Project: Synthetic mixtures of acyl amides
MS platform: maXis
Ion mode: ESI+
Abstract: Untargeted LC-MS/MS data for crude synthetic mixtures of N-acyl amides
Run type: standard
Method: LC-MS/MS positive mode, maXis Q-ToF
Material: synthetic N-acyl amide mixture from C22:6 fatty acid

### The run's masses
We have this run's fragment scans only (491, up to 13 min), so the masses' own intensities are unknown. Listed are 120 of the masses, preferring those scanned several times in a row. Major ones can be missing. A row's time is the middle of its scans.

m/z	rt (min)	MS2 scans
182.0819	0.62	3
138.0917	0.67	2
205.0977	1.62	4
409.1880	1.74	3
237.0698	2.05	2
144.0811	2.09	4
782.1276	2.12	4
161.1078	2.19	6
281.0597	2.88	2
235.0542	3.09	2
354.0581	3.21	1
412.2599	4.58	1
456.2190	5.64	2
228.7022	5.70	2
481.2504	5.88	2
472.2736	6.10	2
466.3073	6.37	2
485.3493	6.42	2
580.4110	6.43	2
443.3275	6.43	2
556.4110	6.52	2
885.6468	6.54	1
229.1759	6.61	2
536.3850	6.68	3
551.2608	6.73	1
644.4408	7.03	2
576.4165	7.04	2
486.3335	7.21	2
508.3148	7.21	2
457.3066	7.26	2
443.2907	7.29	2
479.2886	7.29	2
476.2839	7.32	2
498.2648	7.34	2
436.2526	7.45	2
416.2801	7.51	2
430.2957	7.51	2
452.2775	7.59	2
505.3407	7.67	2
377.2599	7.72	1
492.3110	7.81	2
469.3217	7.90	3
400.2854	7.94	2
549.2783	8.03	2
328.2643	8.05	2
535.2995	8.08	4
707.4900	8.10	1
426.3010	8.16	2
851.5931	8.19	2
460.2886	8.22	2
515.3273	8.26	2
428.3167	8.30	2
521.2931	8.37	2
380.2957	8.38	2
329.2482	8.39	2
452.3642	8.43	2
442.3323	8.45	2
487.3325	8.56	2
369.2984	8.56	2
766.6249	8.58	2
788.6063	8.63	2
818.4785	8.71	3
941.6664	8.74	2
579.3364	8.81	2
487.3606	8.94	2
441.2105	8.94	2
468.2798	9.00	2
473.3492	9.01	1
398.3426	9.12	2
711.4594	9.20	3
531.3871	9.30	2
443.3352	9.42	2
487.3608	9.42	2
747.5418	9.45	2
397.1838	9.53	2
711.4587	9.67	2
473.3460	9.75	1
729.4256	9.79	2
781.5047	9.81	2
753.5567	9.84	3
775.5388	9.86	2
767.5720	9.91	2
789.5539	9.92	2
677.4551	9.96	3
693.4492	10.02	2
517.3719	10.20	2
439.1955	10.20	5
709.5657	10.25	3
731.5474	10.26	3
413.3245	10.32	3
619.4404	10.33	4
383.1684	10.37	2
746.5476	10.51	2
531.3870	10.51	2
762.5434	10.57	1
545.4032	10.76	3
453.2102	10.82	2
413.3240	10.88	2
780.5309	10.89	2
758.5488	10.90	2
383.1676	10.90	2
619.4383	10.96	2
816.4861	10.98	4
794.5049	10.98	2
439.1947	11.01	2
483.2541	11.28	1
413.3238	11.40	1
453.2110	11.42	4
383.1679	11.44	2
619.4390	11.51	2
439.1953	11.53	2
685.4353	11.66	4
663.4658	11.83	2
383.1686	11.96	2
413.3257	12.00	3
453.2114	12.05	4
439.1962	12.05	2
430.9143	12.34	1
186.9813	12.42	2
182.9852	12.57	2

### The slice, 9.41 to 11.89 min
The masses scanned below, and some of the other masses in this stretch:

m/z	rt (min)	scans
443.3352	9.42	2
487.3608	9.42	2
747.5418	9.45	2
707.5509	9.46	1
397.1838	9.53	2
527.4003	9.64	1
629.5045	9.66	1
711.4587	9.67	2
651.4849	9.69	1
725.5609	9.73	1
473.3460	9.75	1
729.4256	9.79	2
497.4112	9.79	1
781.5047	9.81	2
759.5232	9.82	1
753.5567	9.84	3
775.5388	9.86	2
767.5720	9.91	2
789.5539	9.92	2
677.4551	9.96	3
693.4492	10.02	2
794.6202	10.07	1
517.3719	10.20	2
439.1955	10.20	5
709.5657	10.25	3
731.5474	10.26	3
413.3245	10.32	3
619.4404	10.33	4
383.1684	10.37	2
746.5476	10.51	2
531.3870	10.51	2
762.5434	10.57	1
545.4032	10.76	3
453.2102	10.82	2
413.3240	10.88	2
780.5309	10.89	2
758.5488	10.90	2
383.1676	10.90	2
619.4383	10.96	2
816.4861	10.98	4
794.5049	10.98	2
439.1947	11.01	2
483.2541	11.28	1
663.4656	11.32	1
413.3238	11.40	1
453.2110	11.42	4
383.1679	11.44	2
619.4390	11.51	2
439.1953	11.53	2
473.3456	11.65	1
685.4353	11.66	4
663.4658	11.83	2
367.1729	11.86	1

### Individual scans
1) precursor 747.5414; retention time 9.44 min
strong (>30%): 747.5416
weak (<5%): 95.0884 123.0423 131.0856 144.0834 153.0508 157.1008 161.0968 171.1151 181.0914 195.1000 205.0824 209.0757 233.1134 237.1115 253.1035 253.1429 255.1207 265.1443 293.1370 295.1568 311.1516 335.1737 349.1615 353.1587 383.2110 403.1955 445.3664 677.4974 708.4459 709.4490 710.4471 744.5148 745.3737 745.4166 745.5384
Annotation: Low-mass fragments fit 157.1008 C12H13+, 131.0856 C10H11+.

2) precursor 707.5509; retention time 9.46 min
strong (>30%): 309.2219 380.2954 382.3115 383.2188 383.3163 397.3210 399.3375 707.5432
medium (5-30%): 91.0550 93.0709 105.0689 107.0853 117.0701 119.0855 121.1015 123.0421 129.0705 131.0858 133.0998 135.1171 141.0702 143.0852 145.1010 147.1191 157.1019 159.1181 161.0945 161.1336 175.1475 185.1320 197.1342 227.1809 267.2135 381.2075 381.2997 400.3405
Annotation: Low-mass fragments fit 157.1019 C12H13+, 145.1010 C11H13+, 143.0852 C11H11+, 141.0702 C11H9+, 135.1171 C10H15+, 131.0858 C10H11+, 129.0705 C10H9+, 121.1015 C9H13+, 119.0855 C9H11+, 117.0701 C9H9+, 107.0853 C8H11+, 91.0550 C7H7+.

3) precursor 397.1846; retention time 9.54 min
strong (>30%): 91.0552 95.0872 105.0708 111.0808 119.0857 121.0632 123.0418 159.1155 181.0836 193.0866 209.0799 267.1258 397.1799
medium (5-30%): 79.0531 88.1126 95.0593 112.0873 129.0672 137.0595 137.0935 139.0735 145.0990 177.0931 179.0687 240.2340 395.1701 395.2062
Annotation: Low-mass fragments fit 119.0857 C9H11+, 111.0808 C7H11O+, 88.1126 C5H14N+.

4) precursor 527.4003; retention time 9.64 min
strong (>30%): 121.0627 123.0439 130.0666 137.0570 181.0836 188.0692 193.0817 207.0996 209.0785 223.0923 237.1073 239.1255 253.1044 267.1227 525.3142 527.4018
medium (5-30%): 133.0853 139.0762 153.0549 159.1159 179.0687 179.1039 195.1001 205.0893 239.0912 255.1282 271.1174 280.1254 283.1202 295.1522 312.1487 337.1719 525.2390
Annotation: Low-mass fragments fit 153.0549 C8H9O3+, 139.0762 C8H11O2+.

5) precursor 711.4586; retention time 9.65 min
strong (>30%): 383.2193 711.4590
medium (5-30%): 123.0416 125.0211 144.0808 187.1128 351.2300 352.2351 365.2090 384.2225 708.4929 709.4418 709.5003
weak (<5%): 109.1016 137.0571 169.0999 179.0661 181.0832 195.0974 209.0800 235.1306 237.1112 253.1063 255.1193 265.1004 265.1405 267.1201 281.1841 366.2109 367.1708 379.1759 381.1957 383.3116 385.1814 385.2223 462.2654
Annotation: Low-mass fragments fit 144.0808 C10H10N+, 109.1016 C8H13+.

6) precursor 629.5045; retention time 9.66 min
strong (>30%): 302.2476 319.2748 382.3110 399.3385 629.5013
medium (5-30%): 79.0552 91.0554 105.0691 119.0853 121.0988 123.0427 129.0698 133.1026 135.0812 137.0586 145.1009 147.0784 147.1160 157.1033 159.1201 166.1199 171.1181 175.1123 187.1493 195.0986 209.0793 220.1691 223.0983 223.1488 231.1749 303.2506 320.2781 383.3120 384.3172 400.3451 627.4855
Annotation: Low-mass fragments fit 145.1009 C11H13+, 135.0812 C9H11O+, 129.0698 C10H9+, 119.0853 C9H11+.

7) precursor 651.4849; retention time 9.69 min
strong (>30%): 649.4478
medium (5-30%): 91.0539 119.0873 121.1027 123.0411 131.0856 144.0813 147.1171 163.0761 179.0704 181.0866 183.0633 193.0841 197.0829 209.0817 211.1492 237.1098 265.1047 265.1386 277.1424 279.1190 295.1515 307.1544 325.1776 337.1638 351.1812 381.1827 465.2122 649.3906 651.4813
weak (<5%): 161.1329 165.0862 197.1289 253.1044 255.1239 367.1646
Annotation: Low-mass fragments fit 147.1171 C11H15+, 144.0813 C10H10N+, 131.0856 C10H11+, 91.0539 C7H7+.

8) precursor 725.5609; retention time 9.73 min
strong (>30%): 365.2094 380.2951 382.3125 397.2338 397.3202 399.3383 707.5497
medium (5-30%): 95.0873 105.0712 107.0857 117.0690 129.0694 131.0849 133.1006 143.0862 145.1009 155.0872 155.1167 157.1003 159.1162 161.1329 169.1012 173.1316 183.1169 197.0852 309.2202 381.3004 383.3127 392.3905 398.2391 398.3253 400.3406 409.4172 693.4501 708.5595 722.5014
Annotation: Best formula C41H77N2O6P as [M+H]+; not identified further.
Fragment ions:
107.0857: C8H11+
129.0694: C10H9+
131.0849: C10H11+
133.1006: C10H13+
143.0862: C11H11+
145.1009: C11H13+
159.1162: C12H15+
161.1329: C12H17+
169.1012: C13H13+
183.1169: C14H15+
309.2202: C15H34O4P+
365.2094: C17H34O6P+
380.2951: C26H38NO+
382.3125: C26H40NO+
392.3905: C26H50NO+
409.4172: C26H53N2O+
707.5497: C41H76N2O5P+ loss of H2O
708.5595: C41H77N2O5P+•

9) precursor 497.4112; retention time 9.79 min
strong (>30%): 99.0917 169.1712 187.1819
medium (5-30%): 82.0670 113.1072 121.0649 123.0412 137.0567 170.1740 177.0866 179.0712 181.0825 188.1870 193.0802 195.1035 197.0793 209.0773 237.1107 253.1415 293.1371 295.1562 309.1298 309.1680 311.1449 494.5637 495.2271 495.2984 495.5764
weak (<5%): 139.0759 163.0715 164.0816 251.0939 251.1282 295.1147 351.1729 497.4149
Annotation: Low-mass fragments fit 121.0649 C8H9O+, 113.1072 C6H13N2+, 99.0917 C5H11N2+.

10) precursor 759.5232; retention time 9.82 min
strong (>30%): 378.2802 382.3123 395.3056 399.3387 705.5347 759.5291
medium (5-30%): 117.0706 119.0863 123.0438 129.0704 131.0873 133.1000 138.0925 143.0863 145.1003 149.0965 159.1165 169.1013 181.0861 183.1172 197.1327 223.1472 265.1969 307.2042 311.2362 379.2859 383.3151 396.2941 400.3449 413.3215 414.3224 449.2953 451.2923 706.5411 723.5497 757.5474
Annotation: Low-mass fragments fit 169.1013 C13H13+, 159.1165 C12H15+, 149.0965 C10H13O+, 143.0863 C11H11+, 129.0704 C10H9+, 119.0863 C9H11+, 117.0706 C9H9+.

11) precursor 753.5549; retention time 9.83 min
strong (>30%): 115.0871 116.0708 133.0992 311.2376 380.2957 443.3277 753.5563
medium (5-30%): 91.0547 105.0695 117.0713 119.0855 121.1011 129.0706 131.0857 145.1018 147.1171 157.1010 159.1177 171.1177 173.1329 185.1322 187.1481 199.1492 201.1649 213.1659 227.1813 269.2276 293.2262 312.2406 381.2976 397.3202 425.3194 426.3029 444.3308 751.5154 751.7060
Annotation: [M+H]+ of C49H72N2O4; probably CCC=CCC=CCC=CCC=CCC=CCC=CCCC(=O)NCCCC(NC(=O)CCC=CCC=CCC=CCC=CCC=CCC=CCC)C(=O)O or a near isomer. Estimated probability 0.73.
Fragment ions:
91.0547: C7H7+
105.0695: C8H9+
115.0871: C5H11N2O+
116.0708: C5H10NO2+
119.0855: C9H11+
121.1011: C9H13+
129.0706: C10H9+
131.0857: C10H11+
145.1018: C11H13+
147.1171: C11H15+
157.1010: C12H13+
159.1177: C12H15+
171.1177: C13H15+
173.1329: C13H17+
185.1322: C14H17+
187.1481: C14H19+
199.1492: C15H19+
201.1649: C15H21+
269.2276: C20H29+
293.2262: C22H29+
311.2376: C22H31O+
380.2957: C26H38NO+
397.3202: C26H41N2O+
425.3194: C32H41+
426.3029: C30H38N2+•
443.3277: C27H43N2O3+
753.5563: precursor

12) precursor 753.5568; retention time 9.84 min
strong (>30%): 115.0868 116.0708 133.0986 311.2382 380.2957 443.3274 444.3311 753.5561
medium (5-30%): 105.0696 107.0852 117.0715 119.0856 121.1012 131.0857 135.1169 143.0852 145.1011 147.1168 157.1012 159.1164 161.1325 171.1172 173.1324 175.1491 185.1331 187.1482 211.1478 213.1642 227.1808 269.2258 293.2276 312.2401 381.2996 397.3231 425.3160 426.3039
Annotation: [M+H]+ of C49H72N2O4; probably CCC=CCC=CCC=CCC=CCC=CCC=CCCC(=O)NCCCC(NC(=O)CCC=CCC=CCC=CCC=CCC=CCC=CCC)C(=O)O or a near isomer. Estimated probability 0.73.
Fragment ions:
105.0696: C8H9+
107.0852: C8H11+
115.0868: C5H11N2O+
116.0708: C5H10NO2+
119.0856: C9H11+
121.1012: C9H13+
131.0857: C10H11+
135.1169: C10H15+
143.0852: C11H11+
145.1011: C11H13+
147.1168: C11H15+
157.1012: C12H13+
159.1164: C12H15+
161.1325: C12H17+
171.1172: C13H15+
173.1324: C13H17+
175.1491: C13H19+
185.1331: C14H17+
187.1482: C14H19+
211.1478: C16H19+
213.1642: C16H21+
227.1808: C17H23+
269.2258: C20H29+
293.2276: C22H29+
311.2382: C22H31O+
380.2957: C26H38NO+
397.3231: C26H41N2O+
425.3160: C27H41N2O2+
426.3039: C30H38N2+•
443.3274: C27H43N2O3+
753.5561: precursor

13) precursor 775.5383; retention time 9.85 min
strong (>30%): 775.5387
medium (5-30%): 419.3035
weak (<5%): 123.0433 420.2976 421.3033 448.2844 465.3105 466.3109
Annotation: Elutes with scan 11, and together they fit one molecule, C49H72N2O4, as [M+H]+ there and [M+Na]+ here. [M+Na]+ of C49H72N2O4; a weak lead is CCC=CCC=CCC=CCC=CCC=CCC=CCCC(=O)NCCCC(NC(=O)CCC=CCC=CCC=CCC=CCC=CCC=CCC)C(=O)O or something close to it. Another ion of the same compound would help confirm this. Estimated probability 0.69.
Fragment ions:
419.3035: C26H40N2NaO+
466.3109: C33H40NO+
775.5387: precursor

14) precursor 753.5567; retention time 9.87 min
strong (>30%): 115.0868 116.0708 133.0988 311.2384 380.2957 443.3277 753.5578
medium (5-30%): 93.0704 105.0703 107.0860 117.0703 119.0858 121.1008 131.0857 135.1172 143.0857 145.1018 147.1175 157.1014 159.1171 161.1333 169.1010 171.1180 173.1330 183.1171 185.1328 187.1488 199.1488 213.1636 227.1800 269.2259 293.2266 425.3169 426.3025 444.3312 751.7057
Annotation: [M+H]+ of C49H72N2O4; probably CCC=CCC=CCC=CCC=CCC=CCC=CCCC(=O)NCCCC(NC(=O)CCC=CCC=CCC=CCC=CCC=CCC=CCC)C(=O)O or a near isomer. Estimated probability 0.73.
Fragment ions:
93.0704: C7H9+
105.0703: C8H9+
107.0860: C8H11+
115.0868: C5H11N2O+
116.0708: C5H10NO2+
117.0703: C9H9+
119.0858: C9H11+
121.1008: C9H13+
131.0857: C10H11+
135.1172: C10H15+
143.0857: C11H11+
145.1018: C11H13+
147.1175: C11H15+
157.1014: C12H13+
159.1171: C12H15+
161.1333: C12H17+
169.1010: C13H13+
171.1180: C13H15+
173.1330: C13H17+
183.1171: C14H15+
185.1328: C14H17+
187.1488: C14H19+
199.1488: C15H19+
213.1636: C16H21+
227.1800: C17H23+
269.2259: C20H29+
293.2266: C22H29+
311.2384: C22H31O+
380.2957: C26H38NO+
425.3169: C27H41N2O2+
426.3025: C27H40NO3+
443.3277: C27H43N2O3+
753.5578: precursor

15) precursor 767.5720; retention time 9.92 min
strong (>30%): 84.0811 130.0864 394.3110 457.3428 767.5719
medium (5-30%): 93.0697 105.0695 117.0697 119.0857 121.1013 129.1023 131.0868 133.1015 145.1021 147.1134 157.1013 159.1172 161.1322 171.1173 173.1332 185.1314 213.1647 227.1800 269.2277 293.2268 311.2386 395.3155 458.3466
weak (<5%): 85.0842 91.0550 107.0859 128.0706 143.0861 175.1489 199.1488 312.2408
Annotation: Low-mass fragments fit 173.1332 C13H17+, 171.1173 C13H15+, 161.1322 C12H17+, 159.1172 C12H15+, 157.1013 C12H13+, 147.1134 C6H15N2O2+, 133.1015 C10H13+, 130.0864 C6H12NO2+, 129.1023 C6H13N2O+, 121.1013 C9H13+, 119.0857 C9H11+, 117.0697 C9H9+, 105.0695 C8H9+, 93.0697 C7H9+, 84.0811 C5H10N+.

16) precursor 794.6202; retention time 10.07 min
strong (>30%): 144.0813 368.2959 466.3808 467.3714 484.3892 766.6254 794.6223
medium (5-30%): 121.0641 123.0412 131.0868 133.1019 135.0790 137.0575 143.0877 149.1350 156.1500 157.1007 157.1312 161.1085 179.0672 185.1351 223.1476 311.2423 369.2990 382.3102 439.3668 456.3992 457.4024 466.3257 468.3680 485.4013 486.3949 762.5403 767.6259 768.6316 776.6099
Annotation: Precursor loses H2O to 776.6099, CO to 766.6254. Low-mass fragments fit 157.1007 C12H13+, 144.0813 C10H10N+, 133.1019 C10H13+.

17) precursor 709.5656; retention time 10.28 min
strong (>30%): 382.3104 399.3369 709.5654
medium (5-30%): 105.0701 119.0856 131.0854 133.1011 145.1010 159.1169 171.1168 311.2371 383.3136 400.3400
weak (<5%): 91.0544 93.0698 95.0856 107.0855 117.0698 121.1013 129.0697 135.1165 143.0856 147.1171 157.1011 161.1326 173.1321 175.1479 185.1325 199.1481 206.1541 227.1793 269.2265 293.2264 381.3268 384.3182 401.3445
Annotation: Low-mass fragments fit 171.1168 C13H15+, 159.1169 C12H15+, 145.1010 C11H13+, 133.1011 C10H13+, 131.0854 C10H11+, 119.0856 C9H11+, 105.0701 C8H9+.

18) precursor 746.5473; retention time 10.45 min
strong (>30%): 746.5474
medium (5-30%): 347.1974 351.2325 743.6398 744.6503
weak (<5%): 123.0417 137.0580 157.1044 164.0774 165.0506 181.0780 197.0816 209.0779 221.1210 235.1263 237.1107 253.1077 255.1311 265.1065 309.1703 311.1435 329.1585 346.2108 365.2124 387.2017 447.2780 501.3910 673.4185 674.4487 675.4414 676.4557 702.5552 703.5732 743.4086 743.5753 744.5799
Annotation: Precursor loses CO2 to 702.5552.

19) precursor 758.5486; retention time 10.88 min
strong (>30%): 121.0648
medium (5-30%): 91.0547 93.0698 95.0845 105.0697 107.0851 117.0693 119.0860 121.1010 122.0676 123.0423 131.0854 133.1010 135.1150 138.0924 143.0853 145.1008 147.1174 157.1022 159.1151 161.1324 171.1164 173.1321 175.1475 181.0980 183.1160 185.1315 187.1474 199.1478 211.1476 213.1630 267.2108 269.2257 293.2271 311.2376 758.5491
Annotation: Low-mass fragments fit 173.1321 C13H17+, 171.1164 C13H15+, 161.1324 C12H17+, 147.1174 C11H15+, 145.1008 C11H13+, 143.0853 C11H11+, 133.1010 C10H13+, 131.0854 C10H11+, 121.1010 C9H13+, 121.0648 C8H9O+, 119.0860 C9H11+, 117.0693 C9H9+, 107.0851 C8H11+, 105.0697 C8H9+, 93.0698 C7H9+, 91.0547 C7H7+.

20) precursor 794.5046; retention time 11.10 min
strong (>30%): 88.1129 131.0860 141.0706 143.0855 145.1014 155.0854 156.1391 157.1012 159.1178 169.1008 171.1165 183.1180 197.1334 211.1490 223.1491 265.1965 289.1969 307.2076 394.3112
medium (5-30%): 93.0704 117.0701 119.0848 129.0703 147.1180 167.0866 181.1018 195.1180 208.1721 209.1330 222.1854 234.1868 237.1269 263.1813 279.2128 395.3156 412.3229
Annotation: Low-mass fragments fit 171.1165 C13H15+, 169.1008 C13H13+, 159.1178 C12H15+, 157.1012 C12H13+, 156.1391 C9H18NO+, 155.0854 C12H11+, 145.1014 C11H13+, 143.0855 C11H11+, 141.0706 C11H9+, 131.0860 C10H11+, 129.0703 C10H9+, 117.0701 C9H9+, 93.0704 C7H9+, 88.1129 C5H14N+.

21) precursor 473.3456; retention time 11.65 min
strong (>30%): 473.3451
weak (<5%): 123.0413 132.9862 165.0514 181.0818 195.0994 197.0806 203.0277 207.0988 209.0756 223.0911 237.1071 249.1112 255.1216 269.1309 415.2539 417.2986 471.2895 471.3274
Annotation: Best ion formula, uncertain: C24H50NaO7+.

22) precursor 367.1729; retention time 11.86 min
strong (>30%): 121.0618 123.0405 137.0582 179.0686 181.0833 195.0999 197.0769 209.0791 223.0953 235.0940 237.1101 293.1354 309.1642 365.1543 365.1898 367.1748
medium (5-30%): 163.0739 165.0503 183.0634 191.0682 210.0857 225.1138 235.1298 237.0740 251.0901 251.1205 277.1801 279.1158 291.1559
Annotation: Best ion formula, uncertain: C17H28NaO7+. The call may need more than this one scan. Estimated probability 0.68.
Fragment ions:
121.0618: C6H10NaO+
137.0582: C6H10NaO2+
163.0739: C8H12NaO2+
179.0686: C8H12NaO3+ loss of C9H16O4
181.0833: C8H14NaO3+ loss of C9H14O4
183.0634: C7H12NaO4+ loss of C10H16O3
191.0682: C9H12NaO3+ loss of C8H16O4
195.0999: C9H16NaO3+ loss of C8H12O4
209.0791: C9H14NaO4+ loss of C8H14O3
223.0953: C10H16NaO4+ loss of C7H12O3
235.0940: C11H16NaO4+ loss of C6H12O3
235.1298: C12H20NaO3+ loss of C5H8O4
237.0740: C10H14NaO5+ loss of C7H14O2
237.1101: C11H18NaO4+ loss of C6H10O3
251.0901: C11H16NaO5+ loss of C6H12O2
291.1559: C15H24NaO4+ loss of C2H4O3
293.1354: C14H22NaO5+ loss of C3H6O2
367.1748: precursor

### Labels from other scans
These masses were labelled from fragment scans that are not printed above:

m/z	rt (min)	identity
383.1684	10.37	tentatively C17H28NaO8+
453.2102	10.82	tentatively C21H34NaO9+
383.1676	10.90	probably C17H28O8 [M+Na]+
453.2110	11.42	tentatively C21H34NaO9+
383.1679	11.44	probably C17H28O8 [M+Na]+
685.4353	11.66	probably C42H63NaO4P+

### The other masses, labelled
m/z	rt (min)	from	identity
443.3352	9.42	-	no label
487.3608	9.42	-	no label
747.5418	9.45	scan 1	no label
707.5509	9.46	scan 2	no label
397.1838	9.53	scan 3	no label
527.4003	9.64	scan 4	no label
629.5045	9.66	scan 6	no label
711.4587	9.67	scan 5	no label
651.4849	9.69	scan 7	no label
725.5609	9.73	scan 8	probably C41H77N2O6P [M+H]+
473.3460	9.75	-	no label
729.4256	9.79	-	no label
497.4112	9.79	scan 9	no label
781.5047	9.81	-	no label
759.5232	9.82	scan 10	no label
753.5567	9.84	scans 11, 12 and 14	likely CCC=CCC=CCC=CCC=CCC=CCC=CCCC(=O)NCCCC(NC(=O)CCC=CCC=CCC=CCC=CCC=CCC=CCC)C(=O)O or an isomer, C49H72N2O4 [M+H]+
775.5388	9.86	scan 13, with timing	probably [M+Na]+ of the molecule that gives 753.5567 (C49H72N2O4)
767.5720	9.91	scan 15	no label
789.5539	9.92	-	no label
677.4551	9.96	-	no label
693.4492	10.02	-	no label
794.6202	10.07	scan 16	no label
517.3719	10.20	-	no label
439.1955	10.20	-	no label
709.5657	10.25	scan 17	no label
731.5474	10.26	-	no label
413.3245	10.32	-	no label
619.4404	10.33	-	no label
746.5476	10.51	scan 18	no label
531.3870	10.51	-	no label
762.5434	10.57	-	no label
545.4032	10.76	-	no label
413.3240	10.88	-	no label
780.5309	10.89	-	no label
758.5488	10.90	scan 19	no label
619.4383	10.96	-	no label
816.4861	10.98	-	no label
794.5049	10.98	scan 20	no label
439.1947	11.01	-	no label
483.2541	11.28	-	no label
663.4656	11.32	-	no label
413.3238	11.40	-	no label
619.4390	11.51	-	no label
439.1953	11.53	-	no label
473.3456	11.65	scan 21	tentatively C24H50NaO7+
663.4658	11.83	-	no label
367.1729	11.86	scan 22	tentatively C17H28NaO7+

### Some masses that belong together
- At 9.84 min, 2 masses probably come from one molecule, likely CCC=CCC=CCC=CCC=CCC=CCC=CCCC(=O)NCCCC(NC(=O)CCC=CCC=CCC=CCC=CCC=CCC=CCC)C(=O)O or an isomer (C49H72N2O4): 753.5567 [M+H]+ and 775.5388 [M+Na]+.